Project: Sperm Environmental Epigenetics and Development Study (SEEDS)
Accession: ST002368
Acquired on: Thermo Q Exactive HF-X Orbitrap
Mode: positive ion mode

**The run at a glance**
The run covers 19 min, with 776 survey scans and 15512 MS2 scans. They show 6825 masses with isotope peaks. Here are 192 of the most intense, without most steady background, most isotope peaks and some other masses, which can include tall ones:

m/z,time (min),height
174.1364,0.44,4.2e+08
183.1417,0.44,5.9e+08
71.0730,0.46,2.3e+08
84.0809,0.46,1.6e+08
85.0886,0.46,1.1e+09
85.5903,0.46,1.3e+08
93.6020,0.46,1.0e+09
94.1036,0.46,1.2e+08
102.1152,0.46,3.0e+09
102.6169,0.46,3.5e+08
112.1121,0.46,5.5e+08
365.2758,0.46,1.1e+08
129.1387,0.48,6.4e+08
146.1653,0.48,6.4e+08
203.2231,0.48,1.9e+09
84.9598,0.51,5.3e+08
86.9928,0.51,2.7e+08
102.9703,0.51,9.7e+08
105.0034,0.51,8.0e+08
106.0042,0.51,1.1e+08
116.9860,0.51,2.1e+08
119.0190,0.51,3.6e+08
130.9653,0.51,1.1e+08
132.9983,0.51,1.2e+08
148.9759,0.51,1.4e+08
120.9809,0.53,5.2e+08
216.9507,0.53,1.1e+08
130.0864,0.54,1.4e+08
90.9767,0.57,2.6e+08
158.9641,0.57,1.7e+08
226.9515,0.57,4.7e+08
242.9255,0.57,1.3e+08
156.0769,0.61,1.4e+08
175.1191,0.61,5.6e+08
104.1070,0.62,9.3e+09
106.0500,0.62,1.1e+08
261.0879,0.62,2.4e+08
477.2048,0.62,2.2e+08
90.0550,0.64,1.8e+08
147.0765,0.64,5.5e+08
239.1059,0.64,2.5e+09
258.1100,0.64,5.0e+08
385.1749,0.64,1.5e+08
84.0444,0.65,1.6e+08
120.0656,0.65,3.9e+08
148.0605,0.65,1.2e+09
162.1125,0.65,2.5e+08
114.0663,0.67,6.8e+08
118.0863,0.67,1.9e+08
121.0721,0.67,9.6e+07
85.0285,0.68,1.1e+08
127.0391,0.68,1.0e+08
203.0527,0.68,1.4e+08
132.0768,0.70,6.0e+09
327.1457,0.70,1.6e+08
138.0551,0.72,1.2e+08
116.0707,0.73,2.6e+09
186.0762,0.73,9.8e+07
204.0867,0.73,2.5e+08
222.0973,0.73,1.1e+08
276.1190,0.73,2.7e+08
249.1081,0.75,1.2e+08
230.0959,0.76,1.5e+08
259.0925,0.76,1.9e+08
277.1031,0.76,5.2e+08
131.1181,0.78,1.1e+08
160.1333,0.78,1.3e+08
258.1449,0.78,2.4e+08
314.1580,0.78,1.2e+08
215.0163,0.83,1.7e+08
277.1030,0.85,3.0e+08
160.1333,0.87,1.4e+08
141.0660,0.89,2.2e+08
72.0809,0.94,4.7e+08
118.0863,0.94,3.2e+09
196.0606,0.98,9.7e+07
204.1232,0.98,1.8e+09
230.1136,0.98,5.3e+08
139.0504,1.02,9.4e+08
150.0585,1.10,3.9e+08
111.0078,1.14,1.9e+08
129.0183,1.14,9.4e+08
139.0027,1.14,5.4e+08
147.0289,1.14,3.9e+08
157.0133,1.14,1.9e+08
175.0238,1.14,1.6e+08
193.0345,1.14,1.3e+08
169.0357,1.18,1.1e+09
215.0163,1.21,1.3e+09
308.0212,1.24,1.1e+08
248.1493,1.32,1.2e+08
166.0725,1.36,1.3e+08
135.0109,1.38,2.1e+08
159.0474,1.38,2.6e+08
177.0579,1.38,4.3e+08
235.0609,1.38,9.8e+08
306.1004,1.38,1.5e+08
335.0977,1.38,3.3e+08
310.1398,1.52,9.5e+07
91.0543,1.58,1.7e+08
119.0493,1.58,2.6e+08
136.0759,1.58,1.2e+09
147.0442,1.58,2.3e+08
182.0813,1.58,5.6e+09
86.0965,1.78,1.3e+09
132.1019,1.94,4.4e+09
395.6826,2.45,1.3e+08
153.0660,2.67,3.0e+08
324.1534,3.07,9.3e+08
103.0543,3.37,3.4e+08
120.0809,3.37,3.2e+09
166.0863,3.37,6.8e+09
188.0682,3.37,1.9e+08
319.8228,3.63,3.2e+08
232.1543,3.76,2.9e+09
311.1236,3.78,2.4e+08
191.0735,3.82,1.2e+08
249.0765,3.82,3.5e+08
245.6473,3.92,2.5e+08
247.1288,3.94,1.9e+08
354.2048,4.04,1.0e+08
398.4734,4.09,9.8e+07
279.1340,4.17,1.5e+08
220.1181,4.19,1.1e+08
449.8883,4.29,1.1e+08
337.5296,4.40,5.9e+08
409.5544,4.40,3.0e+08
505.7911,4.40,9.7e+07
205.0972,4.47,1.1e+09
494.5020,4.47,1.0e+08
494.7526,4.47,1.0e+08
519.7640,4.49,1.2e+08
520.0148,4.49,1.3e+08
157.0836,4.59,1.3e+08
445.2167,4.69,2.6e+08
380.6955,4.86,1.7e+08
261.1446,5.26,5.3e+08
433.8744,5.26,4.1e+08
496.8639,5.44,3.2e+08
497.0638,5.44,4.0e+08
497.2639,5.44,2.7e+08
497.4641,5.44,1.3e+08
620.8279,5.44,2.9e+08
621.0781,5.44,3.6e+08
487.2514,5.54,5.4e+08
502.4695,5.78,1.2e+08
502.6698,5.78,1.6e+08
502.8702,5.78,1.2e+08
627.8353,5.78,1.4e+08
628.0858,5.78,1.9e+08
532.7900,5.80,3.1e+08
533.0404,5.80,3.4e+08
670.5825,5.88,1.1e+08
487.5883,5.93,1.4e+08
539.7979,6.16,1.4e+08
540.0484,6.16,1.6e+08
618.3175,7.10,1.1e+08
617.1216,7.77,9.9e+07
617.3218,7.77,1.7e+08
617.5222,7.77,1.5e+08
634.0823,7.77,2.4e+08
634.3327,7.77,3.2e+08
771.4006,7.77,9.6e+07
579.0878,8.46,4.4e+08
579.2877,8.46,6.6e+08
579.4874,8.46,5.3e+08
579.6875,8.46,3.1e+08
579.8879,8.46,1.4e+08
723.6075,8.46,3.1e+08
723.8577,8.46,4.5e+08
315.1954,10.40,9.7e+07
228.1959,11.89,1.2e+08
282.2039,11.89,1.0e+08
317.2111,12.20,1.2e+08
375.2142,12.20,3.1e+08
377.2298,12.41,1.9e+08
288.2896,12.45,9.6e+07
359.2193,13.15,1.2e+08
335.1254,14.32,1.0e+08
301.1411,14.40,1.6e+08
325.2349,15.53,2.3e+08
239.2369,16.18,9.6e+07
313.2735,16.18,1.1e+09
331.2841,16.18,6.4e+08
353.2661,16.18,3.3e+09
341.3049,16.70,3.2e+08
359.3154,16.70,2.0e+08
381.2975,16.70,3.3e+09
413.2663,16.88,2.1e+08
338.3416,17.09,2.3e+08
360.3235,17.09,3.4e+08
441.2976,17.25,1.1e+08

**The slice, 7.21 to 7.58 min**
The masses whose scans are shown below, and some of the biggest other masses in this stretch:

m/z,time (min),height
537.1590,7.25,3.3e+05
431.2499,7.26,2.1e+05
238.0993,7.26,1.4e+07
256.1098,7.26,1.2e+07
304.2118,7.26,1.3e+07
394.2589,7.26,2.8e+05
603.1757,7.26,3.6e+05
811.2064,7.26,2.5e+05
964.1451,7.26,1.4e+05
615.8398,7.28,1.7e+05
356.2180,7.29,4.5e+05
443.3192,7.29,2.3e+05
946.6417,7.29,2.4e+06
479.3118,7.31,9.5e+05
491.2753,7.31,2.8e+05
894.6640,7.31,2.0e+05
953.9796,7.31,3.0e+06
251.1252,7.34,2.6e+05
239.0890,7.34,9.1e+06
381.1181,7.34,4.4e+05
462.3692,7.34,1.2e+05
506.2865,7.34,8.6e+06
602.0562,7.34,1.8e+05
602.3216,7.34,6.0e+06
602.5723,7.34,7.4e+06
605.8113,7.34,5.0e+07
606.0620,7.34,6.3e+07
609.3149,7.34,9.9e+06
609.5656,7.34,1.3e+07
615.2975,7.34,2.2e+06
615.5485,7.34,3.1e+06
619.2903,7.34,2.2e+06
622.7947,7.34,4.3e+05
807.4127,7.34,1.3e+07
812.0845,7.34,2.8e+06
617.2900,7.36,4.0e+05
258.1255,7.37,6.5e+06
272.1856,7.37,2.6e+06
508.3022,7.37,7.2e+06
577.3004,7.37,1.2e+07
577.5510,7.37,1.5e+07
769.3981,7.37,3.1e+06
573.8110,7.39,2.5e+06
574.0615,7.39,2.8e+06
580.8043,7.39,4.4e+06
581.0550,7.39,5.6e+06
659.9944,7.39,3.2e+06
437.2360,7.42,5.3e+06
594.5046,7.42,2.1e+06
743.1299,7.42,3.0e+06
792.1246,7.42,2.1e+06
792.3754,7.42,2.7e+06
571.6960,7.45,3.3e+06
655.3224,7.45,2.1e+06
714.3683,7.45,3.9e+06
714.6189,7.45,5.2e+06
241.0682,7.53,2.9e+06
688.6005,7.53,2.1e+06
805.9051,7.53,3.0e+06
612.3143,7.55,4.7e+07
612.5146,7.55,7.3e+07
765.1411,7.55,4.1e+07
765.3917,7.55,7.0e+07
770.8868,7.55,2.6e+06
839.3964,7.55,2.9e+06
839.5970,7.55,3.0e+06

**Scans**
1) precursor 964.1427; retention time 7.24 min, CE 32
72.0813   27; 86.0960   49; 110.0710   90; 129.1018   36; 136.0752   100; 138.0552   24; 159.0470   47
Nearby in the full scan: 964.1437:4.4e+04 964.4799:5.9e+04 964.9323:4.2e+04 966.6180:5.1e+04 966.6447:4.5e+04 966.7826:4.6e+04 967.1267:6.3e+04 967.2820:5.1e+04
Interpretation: Fragments with one fitting formula: 138.0552 C7H8NO2+, 110.0710 C5H8N3+, 86.0960 C5H12N+, 72.0813 C4H10N+. Often a marker: 110.0710 (histidine immonium), 86.0960 (leucine or isoleucine immonium); isomers are possible. No formula scored well. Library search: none. The spectrum may be mixed.

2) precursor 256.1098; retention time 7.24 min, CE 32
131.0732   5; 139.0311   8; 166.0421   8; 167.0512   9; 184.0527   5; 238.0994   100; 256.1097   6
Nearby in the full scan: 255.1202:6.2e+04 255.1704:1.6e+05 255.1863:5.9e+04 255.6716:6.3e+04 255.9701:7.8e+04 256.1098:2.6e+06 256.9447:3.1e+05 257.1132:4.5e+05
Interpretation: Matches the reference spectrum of Radafaxine. Formula C13H18ClNO2, ion [M+H]+, structure c1(Cl)cccc(C2(O)OCC(C)(C)NC2C)c1. Alternative with the same formula: hydroxybupropion (CC(NC(C)(C)CO)C(=O)c1cccc(Cl)c1). Compound class: Organoheterocyclic compounds > Oxazinanes.
Peak assignments:
  139.0311 = C8H8Cl+ (C5H11NO2 lost)
  166.0421 = C9H9ClN+ (C4H10O2 lost)
  184.0527 = C9H11ClNO+ (C4H8O lost)
  238.0994 = C13H17ClNO+ (H2O lost)
  256.1097 = precursor

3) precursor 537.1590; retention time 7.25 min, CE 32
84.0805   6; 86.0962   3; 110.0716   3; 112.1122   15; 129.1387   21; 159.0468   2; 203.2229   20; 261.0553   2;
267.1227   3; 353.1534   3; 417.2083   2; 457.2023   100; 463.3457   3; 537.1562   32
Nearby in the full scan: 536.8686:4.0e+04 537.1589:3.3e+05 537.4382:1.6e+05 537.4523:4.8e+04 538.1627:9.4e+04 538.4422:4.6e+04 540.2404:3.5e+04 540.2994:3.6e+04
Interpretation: Precursor loses SO3 to 457.2023. Fragments with one fitting formula: 129.1387 C7H17N2+, 112.1122 C7H14N+, 84.0805 C5H10N+. No formula scored well. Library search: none.

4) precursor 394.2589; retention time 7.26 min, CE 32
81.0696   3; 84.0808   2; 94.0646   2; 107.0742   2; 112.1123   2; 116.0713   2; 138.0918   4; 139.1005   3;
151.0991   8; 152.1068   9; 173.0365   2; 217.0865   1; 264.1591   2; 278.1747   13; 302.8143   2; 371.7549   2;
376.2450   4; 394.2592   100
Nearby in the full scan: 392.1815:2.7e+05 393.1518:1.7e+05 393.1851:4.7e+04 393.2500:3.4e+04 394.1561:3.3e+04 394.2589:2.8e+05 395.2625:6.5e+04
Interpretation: Ion formula C22H36NO5+; adduct and structure open. (p = 0.99).
Peak assignments:
  81.0696 = C6H9+
  84.0808 = C5H10N+
  94.0646 = C6H8N+
  112.1123 = C7H14N+
  116.0713 = C5H10NO2+
  138.0918 = C8H12NO+
  151.0991 = C9H13NO+•
  152.1068 = C9H14NO+
  264.1591 = C15H22NO3+ (C7H14O2 lost)
  278.1747 = C16H24NO3+ (C6H12O2 lost)
  394.2592 = precursor

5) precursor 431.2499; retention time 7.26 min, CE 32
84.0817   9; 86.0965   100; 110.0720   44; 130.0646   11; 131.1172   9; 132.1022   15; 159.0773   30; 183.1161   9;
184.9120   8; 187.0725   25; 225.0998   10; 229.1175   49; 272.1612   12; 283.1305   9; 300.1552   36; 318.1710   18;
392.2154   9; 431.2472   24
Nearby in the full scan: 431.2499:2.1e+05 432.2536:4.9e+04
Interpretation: Ion C19H35N4O7+, likely [M+H]+ of C19H34N4O7; structure open. (p = 0.97).
Peak assignments:
  84.0817 = C5H10N+
  86.0965 = C5H12N+
  110.0720 = C5H8N3+
  130.0646 = C9H8N+
  131.1172 = C6H15N2O+
  132.1022 = C6H14NO2+
  159.0773 = C6H11N2O3+
  183.1161 = C14H15+
  187.0725 = C7H11N2O4+
  272.1612 = C12H22N3O4+ (C7H13NO3 lost)
  300.1552 = C13H22N3O5+ (C6H13NO2 lost)
  318.1710 = C18H24NO4+
  431.2472 = precursor

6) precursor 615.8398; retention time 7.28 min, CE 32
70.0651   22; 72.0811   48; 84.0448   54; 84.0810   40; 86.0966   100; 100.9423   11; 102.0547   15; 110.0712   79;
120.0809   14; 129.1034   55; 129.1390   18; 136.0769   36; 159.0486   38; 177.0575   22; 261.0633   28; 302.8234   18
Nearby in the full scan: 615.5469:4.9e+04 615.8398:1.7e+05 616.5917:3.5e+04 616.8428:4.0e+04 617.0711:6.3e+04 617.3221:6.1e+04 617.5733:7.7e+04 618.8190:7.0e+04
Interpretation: Fragments with one fitting formula: 129.1390 C7H17N2+, 120.0809 C8H10N+, 110.0712 C5H8N3+, 102.0547 C4H8NO2+, 86.0966 C5H12N+, 84.0810 C5H10N+, 84.0448 C4H6NO+, 72.0811 C4H10N+, 70.0651 C4H8N+. Often a marker: 110.0712 (histidine immonium), 86.0966 (leucine or isoleucine immonium), 84.0810 (lysine or pipecolate immonium); isomers are possible. No formula scored well. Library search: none.

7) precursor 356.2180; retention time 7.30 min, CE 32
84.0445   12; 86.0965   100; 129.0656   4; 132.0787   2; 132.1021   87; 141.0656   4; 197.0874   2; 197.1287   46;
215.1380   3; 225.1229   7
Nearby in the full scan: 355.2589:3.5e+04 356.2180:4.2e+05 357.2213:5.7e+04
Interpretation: Ion formula C17H30N3O5+; adduct and structure open. (p = 1.00).
Peak assignments:
  84.0445 = C4H6NO+
  86.0965 = C5H12N+
  132.1021 = C6H14NO2+
  197.1287 = C10H17N2O2+ (C7H13NO3 lost)
  225.1229 = C11H17N2O3+ (C6H13NO2 lost)

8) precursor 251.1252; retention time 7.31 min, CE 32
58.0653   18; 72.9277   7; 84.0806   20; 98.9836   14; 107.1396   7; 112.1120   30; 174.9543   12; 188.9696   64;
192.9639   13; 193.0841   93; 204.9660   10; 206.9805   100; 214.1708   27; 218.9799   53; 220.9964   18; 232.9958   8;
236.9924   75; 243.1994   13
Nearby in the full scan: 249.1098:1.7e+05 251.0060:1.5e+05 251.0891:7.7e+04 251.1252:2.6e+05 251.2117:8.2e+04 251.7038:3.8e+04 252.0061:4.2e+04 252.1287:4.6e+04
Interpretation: Fragments with one fitting formula: 112.1120 C7H14N+, 84.0806 C5H10N+, 58.0653 C3H8N+. Often a marker: 84.0806 (lysine or pipecolate immonium); isomers are possible. No formula scored well. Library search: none. The spectrum may be mixed.

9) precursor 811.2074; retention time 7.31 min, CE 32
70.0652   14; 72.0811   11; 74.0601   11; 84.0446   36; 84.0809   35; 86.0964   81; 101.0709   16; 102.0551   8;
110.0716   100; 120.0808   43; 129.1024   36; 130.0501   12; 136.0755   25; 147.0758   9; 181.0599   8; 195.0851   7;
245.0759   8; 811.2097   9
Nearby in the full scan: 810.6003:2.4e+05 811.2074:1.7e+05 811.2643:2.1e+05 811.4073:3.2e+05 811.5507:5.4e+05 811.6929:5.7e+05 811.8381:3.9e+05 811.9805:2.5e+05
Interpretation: Fragments with one fitting formula: 136.0755 C8H10NO+, 130.0501 C5H8NO3+, 129.1024 C6H13N2O+, 120.0808 C8H10N+, 110.0716 C5H8N3+, 102.0551 C4H8NO2+, 101.0709 C4H9N2O+, 86.0964 C5H12N+, 84.0809 C5H10N+, 84.0446 C4H6NO+, 74.0601 C3H8NO+, 72.0811 C4H10N+, 70.0652 C4H8N+. Often a marker: 136.0755 (tyrosine immonium), 120.0808 (phenylalanine immonium), 110.0716 (histidine immonium); isomers are possible. No formula scored well. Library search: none. The spectrum may be mixed.

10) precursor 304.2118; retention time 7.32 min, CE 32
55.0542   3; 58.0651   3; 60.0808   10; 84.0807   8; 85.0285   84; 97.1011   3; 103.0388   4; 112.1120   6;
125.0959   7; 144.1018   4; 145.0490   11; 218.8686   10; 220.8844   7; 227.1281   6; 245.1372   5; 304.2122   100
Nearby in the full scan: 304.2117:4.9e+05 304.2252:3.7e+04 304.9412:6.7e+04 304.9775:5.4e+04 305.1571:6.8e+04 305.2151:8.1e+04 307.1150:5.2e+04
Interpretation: Fragments are those of a acylcarnitine. Mass fits CAR 8:0;O, C15H29NO5, as [M+H]+. The places of the oxygens and of any double bond are not determined.
Peak assignments:
  58.0651 = C3H8N+
  60.0808 = C3H10N+
  84.0807 = C5H10N+
  85.0285 = C4H5O2+
  103.0388 = C4H7O3+
  112.1120 = C7H14N+ (C8H16O5 lost)
  125.0959 = C8H13O+ (C7H17NO4 lost)
  144.1018 = C7H14NO2+ (C8H16O3 lost)
  145.0490 = C6H9O4+ (C9H21NO lost)
  227.1281 = C12H19O4+
  304.2122 = precursor

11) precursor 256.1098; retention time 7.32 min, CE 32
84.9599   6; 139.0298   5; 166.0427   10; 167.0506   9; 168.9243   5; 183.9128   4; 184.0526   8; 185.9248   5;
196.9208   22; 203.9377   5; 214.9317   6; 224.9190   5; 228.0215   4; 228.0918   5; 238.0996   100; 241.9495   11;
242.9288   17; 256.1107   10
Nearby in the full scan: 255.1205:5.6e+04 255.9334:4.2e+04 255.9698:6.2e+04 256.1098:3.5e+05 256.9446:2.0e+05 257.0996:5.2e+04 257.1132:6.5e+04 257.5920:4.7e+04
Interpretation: Ion formula C13H19ClNO2+; adduct and structure open. This ion alone may not settle the call. (p = 0.92).
Peak assignments:
  166.0427 = C9H9ClN+ (C4H10O2 lost)
  184.0526 = C9H11ClNO+ (C4H8O lost)
  238.0996 = C13H17ClNO+ (H2O lost)
  256.1107 = precursor

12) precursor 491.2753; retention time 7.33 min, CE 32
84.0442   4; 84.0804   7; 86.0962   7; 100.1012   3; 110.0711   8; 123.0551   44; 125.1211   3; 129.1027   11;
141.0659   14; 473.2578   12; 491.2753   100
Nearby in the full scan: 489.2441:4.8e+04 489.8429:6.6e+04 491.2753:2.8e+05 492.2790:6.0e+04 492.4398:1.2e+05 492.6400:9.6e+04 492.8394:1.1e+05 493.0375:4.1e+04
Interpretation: Ion formula probably C26H39N2O7+. This ion alone may not settle the call. (p = 0.65).
Peak assignments:
  84.0442 = C4H6NO+
  84.0804 = C5H10N+
  86.0962 = C5H12N+
  123.0551 = C6H7N2O+
  129.1027 = C6H13N2O+
  141.0659 = C6H9N2O2+
  491.2753 = precursor

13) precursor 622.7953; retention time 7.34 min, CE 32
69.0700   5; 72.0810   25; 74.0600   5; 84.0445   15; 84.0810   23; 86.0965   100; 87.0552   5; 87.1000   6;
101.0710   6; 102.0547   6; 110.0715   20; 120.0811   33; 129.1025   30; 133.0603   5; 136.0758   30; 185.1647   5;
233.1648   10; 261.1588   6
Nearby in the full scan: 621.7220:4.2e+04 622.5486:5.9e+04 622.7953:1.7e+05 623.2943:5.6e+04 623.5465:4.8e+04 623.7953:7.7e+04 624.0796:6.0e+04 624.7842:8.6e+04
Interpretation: Fragments with one fitting formula: 136.0758 C8H10NO+, 129.1025 C6H13N2O+, 120.0811 C8H10N+, 110.0715 C5H8N3+, 102.0547 C4H8NO2+, 101.0710 C4H9N2O+, 87.0552 C3H7N2O+, 86.0965 C5H12N+, 84.0810 C5H10N+, 84.0445 C4H6NO+, 72.0810 C4H10N+. Often a marker: 136.0758 (tyrosine immonium), 120.0811 (phenylalanine immonium), 110.0715 (histidine immonium); isomers are possible. No formula scored well. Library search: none. The spectrum may be mixed.

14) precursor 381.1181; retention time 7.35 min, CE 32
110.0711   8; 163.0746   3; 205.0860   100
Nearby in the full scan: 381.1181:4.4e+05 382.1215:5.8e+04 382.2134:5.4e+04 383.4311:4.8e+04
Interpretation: Precursor loses C6H8O6 to 205.0860. Fragments with one fitting formula: 110.0711 C5H8N3+. No formula scored well. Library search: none.

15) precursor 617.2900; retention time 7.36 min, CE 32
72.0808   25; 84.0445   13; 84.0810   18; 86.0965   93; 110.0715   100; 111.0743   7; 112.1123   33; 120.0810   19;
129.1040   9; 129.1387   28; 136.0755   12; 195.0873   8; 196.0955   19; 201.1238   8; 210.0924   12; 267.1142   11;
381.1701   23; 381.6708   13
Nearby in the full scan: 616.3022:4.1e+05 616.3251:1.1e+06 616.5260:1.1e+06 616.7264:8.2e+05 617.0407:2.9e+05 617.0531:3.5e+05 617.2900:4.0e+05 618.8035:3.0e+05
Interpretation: Fragments with one fitting formula: 136.0755 C8H10NO+, 129.1387 C7H17N2+, 120.0810 C8H10N+, 112.1123 C7H14N+, 110.0715 C5H8N3+, 86.0965 C5H12N+, 84.0810 C5H10N+, 84.0445 C4H6NO+, 72.0808 C4H10N+. Often a marker: 120.0810 (phenylalanine immonium), 110.0715 (histidine immonium), 86.0965 (leucine or isoleucine immonium); isomers are possible. No formula scored well. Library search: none. The spectrum may be mixed.

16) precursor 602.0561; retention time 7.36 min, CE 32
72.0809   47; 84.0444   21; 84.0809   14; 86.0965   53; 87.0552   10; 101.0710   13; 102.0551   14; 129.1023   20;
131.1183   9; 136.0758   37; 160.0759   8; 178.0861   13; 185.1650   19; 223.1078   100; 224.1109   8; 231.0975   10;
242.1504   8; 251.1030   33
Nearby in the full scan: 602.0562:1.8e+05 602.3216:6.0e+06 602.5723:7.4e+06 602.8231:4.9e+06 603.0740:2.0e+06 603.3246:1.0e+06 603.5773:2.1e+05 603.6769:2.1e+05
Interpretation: Fragments with one fitting formula: 136.0758 C8H10NO+, 131.1183 C6H15N2O+, 129.1023 C6H13N2O+, 102.0551 C4H8NO2+, 101.0710 C4H9N2O+, 87.0552 C3H7N2O+, 86.0965 C5H12N+, 84.0809 C5H10N+, 84.0444 C4H6NO+, 72.0809 C4H10N+. Often a marker: 136.0758 (tyrosine immonium), 86.0965 (leucine or isoleucine immonium), 84.0444 (glutamate or glutamine fragment); isomers are possible. No formula scored well. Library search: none. The spectrum may be mixed.

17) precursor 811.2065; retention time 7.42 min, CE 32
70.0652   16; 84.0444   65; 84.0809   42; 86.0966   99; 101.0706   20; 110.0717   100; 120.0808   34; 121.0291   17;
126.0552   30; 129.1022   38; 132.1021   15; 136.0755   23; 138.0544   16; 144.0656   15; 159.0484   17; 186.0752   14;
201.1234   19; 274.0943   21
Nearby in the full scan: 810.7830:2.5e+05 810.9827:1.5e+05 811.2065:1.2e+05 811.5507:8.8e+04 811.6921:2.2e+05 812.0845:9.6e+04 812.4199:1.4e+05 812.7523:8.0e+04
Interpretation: Fragments with one fitting formula: 144.0656 C6H10NO3+, 136.0755 C8H10NO+, 132.1021 C6H14NO2+, 129.1022 C6H13N2O+, 126.0552 C6H8NO2+, 120.0808 C8H10N+, 110.0717 C5H8N3+, 101.0706 C4H9N2O+, 86.0966 C5H12N+, 84.0809 C5H10N+, 84.0444 C4H6NO+, 70.0652 C4H8N+. Often a marker: 136.0755 (tyrosine immonium), 120.0808 (phenylalanine immonium), 110.0717 (histidine immonium); isomers are possible. No formula scored well. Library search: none. The spectrum may be mixed.

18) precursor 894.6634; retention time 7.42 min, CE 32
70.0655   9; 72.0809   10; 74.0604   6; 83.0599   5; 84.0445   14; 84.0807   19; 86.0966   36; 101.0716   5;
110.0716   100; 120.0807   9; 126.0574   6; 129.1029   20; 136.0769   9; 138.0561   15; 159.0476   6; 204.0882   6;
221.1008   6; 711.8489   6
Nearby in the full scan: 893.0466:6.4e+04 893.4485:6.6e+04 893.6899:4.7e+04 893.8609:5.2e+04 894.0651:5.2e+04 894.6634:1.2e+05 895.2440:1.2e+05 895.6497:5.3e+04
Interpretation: Fragments with one fitting formula: 129.1029 C6H13N2O+, 120.0807 C8H10N+, 110.0716 C5H8N3+, 86.0966 C5H12N+, 84.0807 C5H10N+, 84.0445 C4H6NO+, 74.0604 C3H8NO+, 72.0809 C4H10N+, 70.0655 C4H8N+. Often a marker: 110.0716 (histidine immonium), 86.0966 (leucine or isoleucine immonium), 84.0807 (lysine or pipecolate immonium); isomers are possible. No formula scored well. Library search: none. The spectrum may be mixed.

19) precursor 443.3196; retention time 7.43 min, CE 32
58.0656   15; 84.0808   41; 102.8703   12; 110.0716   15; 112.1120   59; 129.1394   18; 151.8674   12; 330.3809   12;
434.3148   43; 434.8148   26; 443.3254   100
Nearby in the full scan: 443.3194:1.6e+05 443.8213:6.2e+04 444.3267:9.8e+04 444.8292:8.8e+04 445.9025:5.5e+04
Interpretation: Fragments with one fitting formula: 112.1120 C7H14N+, 110.0716 C5H8N3+, 84.0808 C5H10N+, 58.0656 C3H8N+. Often a marker: 110.0716 (histidine immonium), 84.0808 (lysine or pipecolate immonium); isomers are possible. No formula scored well. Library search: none.

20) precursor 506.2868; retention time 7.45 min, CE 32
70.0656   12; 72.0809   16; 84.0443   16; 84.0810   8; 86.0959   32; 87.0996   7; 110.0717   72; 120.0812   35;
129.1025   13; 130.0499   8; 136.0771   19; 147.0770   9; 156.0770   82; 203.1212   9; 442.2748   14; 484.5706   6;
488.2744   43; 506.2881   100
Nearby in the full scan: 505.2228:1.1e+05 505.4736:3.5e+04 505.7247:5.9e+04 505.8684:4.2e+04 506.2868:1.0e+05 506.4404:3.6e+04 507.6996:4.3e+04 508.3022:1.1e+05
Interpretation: Ion C26H40N3O7+, likely [M+H]+ of C26H39N3O7; structure open. This scan alone may not settle the call. (p = 0.72) The spectrum may be mixed.
Peak assignments:
  70.0656 = C4H8N+
  72.0809 = C4H10N+
  84.0443 = C4H6NO+
  84.0810 = C5H10N+
  86.0959 = C5H12N+
  110.0717 = C5H8N3+
  120.0812 = C8H10N+
  129.1025 = C6H13N2O+
  130.0499 = C5H8NO3+
  147.0770 = C5H11N2O3+
  156.0770 = C6H10N3O2+
  506.2881 = precursor

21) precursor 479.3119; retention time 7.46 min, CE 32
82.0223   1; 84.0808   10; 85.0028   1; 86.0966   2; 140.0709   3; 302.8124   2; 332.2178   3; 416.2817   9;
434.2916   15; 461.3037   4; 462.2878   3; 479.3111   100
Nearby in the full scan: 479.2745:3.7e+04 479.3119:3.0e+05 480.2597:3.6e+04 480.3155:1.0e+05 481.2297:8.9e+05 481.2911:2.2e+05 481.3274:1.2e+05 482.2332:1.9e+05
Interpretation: Ion formula probably C26H43N2O6+. (p = 0.53).
Peak assignments:
  84.0808 = C5H10N+
  85.0028 = C2HN2O2+
  86.0966 = C5H12N+
  140.0709 = C7H10NO2+
  434.2916 = C25H40NO5+ (CH3NO lost)
  479.3111 = precursor

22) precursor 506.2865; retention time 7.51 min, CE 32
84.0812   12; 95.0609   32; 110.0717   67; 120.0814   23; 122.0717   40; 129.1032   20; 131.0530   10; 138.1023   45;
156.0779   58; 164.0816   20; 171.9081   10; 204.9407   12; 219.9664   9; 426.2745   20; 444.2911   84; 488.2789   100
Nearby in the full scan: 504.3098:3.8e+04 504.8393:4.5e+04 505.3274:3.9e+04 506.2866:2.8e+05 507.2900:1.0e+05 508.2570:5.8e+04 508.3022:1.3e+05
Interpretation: Fragments with one fitting formula: 164.0816 C8H10N3O+, 138.1023 C7H12N3+, 122.0717 C6H8N3+, 120.0814 C8H10N+, 110.0717 C5H8N3+, 95.0609 C5H7N2+, 84.0812 C5H10N+. Often a marker: 120.0814 (phenylalanine immonium), 110.0717 (histidine immonium); isomers are possible. No formula scored well. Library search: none.

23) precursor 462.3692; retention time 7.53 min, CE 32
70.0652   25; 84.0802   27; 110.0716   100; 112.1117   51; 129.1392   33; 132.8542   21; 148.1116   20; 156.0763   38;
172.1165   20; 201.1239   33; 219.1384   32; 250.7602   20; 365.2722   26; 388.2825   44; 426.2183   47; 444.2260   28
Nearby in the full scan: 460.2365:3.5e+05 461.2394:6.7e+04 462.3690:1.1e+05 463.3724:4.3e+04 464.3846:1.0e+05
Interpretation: Fragments with one fitting formula: 129.1392 C7H17N2+, 112.1117 C7H14N+, 110.0716 C5H8N3+, 70.0652 C4H8N+. Often a marker: 110.0716 (histidine immonium), 70.0652 (proline immonium); isomers are possible. No formula scored well. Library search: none.

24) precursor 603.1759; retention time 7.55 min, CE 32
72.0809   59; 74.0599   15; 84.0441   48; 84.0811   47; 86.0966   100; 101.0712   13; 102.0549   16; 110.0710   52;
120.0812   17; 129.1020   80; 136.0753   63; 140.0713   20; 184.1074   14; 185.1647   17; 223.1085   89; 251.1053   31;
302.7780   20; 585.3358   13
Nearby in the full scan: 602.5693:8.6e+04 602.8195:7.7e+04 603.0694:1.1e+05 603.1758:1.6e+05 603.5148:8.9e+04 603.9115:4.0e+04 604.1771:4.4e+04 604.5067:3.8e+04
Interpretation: Fragments with one fitting formula: 136.0753 C8H10NO+, 129.1020 C6H13N2O+, 120.0812 C8H10N+, 110.0710 C5H8N3+, 102.0549 C4H8NO2+, 101.0712 C4H9N2O+, 86.0966 C5H12N+, 84.0811 C5H10N+, 84.0441 C4H6NO+, 74.0599 C3H8NO+, 72.0809 C4H10N+. Often a marker: 136.0753 (tyrosine immonium), 120.0812 (phenylalanine immonium), 110.0710 (histidine immonium); isomers are possible. No formula scored well. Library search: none. The spectrum may be mixed.

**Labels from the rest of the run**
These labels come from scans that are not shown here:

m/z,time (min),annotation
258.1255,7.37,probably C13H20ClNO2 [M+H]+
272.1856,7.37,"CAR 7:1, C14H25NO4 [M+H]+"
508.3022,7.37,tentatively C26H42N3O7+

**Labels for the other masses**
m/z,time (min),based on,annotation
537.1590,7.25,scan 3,no label
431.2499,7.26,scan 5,probably C19H34N4O7 [M+H]+
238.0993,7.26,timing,probably [M+H-H2O]+ of the molecule that gives 256.1098 (putatively Radafaxine or an isomer)
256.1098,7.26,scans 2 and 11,"putatively Radafaxine or an isomer, C13H18ClNO2 [M+H]+"
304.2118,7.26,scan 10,"CAR 8:0;O, C15H29NO5 [M+H]+"
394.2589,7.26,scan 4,C22H36NO5+
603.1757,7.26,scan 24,no label
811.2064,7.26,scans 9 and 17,no label
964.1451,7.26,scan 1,no label
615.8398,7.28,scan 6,no label
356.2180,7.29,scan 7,C17H30N3O5+
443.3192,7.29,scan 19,no label
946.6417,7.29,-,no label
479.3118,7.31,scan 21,tentatively C26H43N2O6+
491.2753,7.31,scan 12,tentatively C26H39N2O7+
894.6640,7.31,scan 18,no label
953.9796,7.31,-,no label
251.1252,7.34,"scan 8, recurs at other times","no label (perhaps background, or a peak's tail)"
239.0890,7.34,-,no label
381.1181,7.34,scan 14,no label
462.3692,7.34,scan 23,no label
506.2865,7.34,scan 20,probably C26H39N3O7 [M+H]+ (the spectrum may be mixed)
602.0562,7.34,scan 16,no label
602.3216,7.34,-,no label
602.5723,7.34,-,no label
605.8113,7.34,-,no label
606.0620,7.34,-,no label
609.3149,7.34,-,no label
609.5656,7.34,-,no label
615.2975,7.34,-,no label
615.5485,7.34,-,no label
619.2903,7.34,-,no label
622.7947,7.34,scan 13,no label
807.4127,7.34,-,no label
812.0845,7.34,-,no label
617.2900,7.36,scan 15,no label
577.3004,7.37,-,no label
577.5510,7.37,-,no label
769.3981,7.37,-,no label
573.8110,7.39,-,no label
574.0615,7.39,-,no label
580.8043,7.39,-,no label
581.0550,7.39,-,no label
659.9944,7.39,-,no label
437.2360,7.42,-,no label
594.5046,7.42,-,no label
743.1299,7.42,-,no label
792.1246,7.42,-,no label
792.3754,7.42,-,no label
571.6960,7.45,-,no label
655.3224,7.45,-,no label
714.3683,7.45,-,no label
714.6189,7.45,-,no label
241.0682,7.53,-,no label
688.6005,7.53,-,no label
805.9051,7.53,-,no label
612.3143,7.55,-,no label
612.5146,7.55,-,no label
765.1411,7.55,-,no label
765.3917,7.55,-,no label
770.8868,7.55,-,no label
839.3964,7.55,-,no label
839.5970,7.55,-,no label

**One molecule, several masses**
- At 7.26 min, 2 masses probably come from one molecule, putatively Radafaxine or an isomer (C13H18ClNO2): 256.1098 [M+H]+ and 238.0993 [M+H-H2O]+.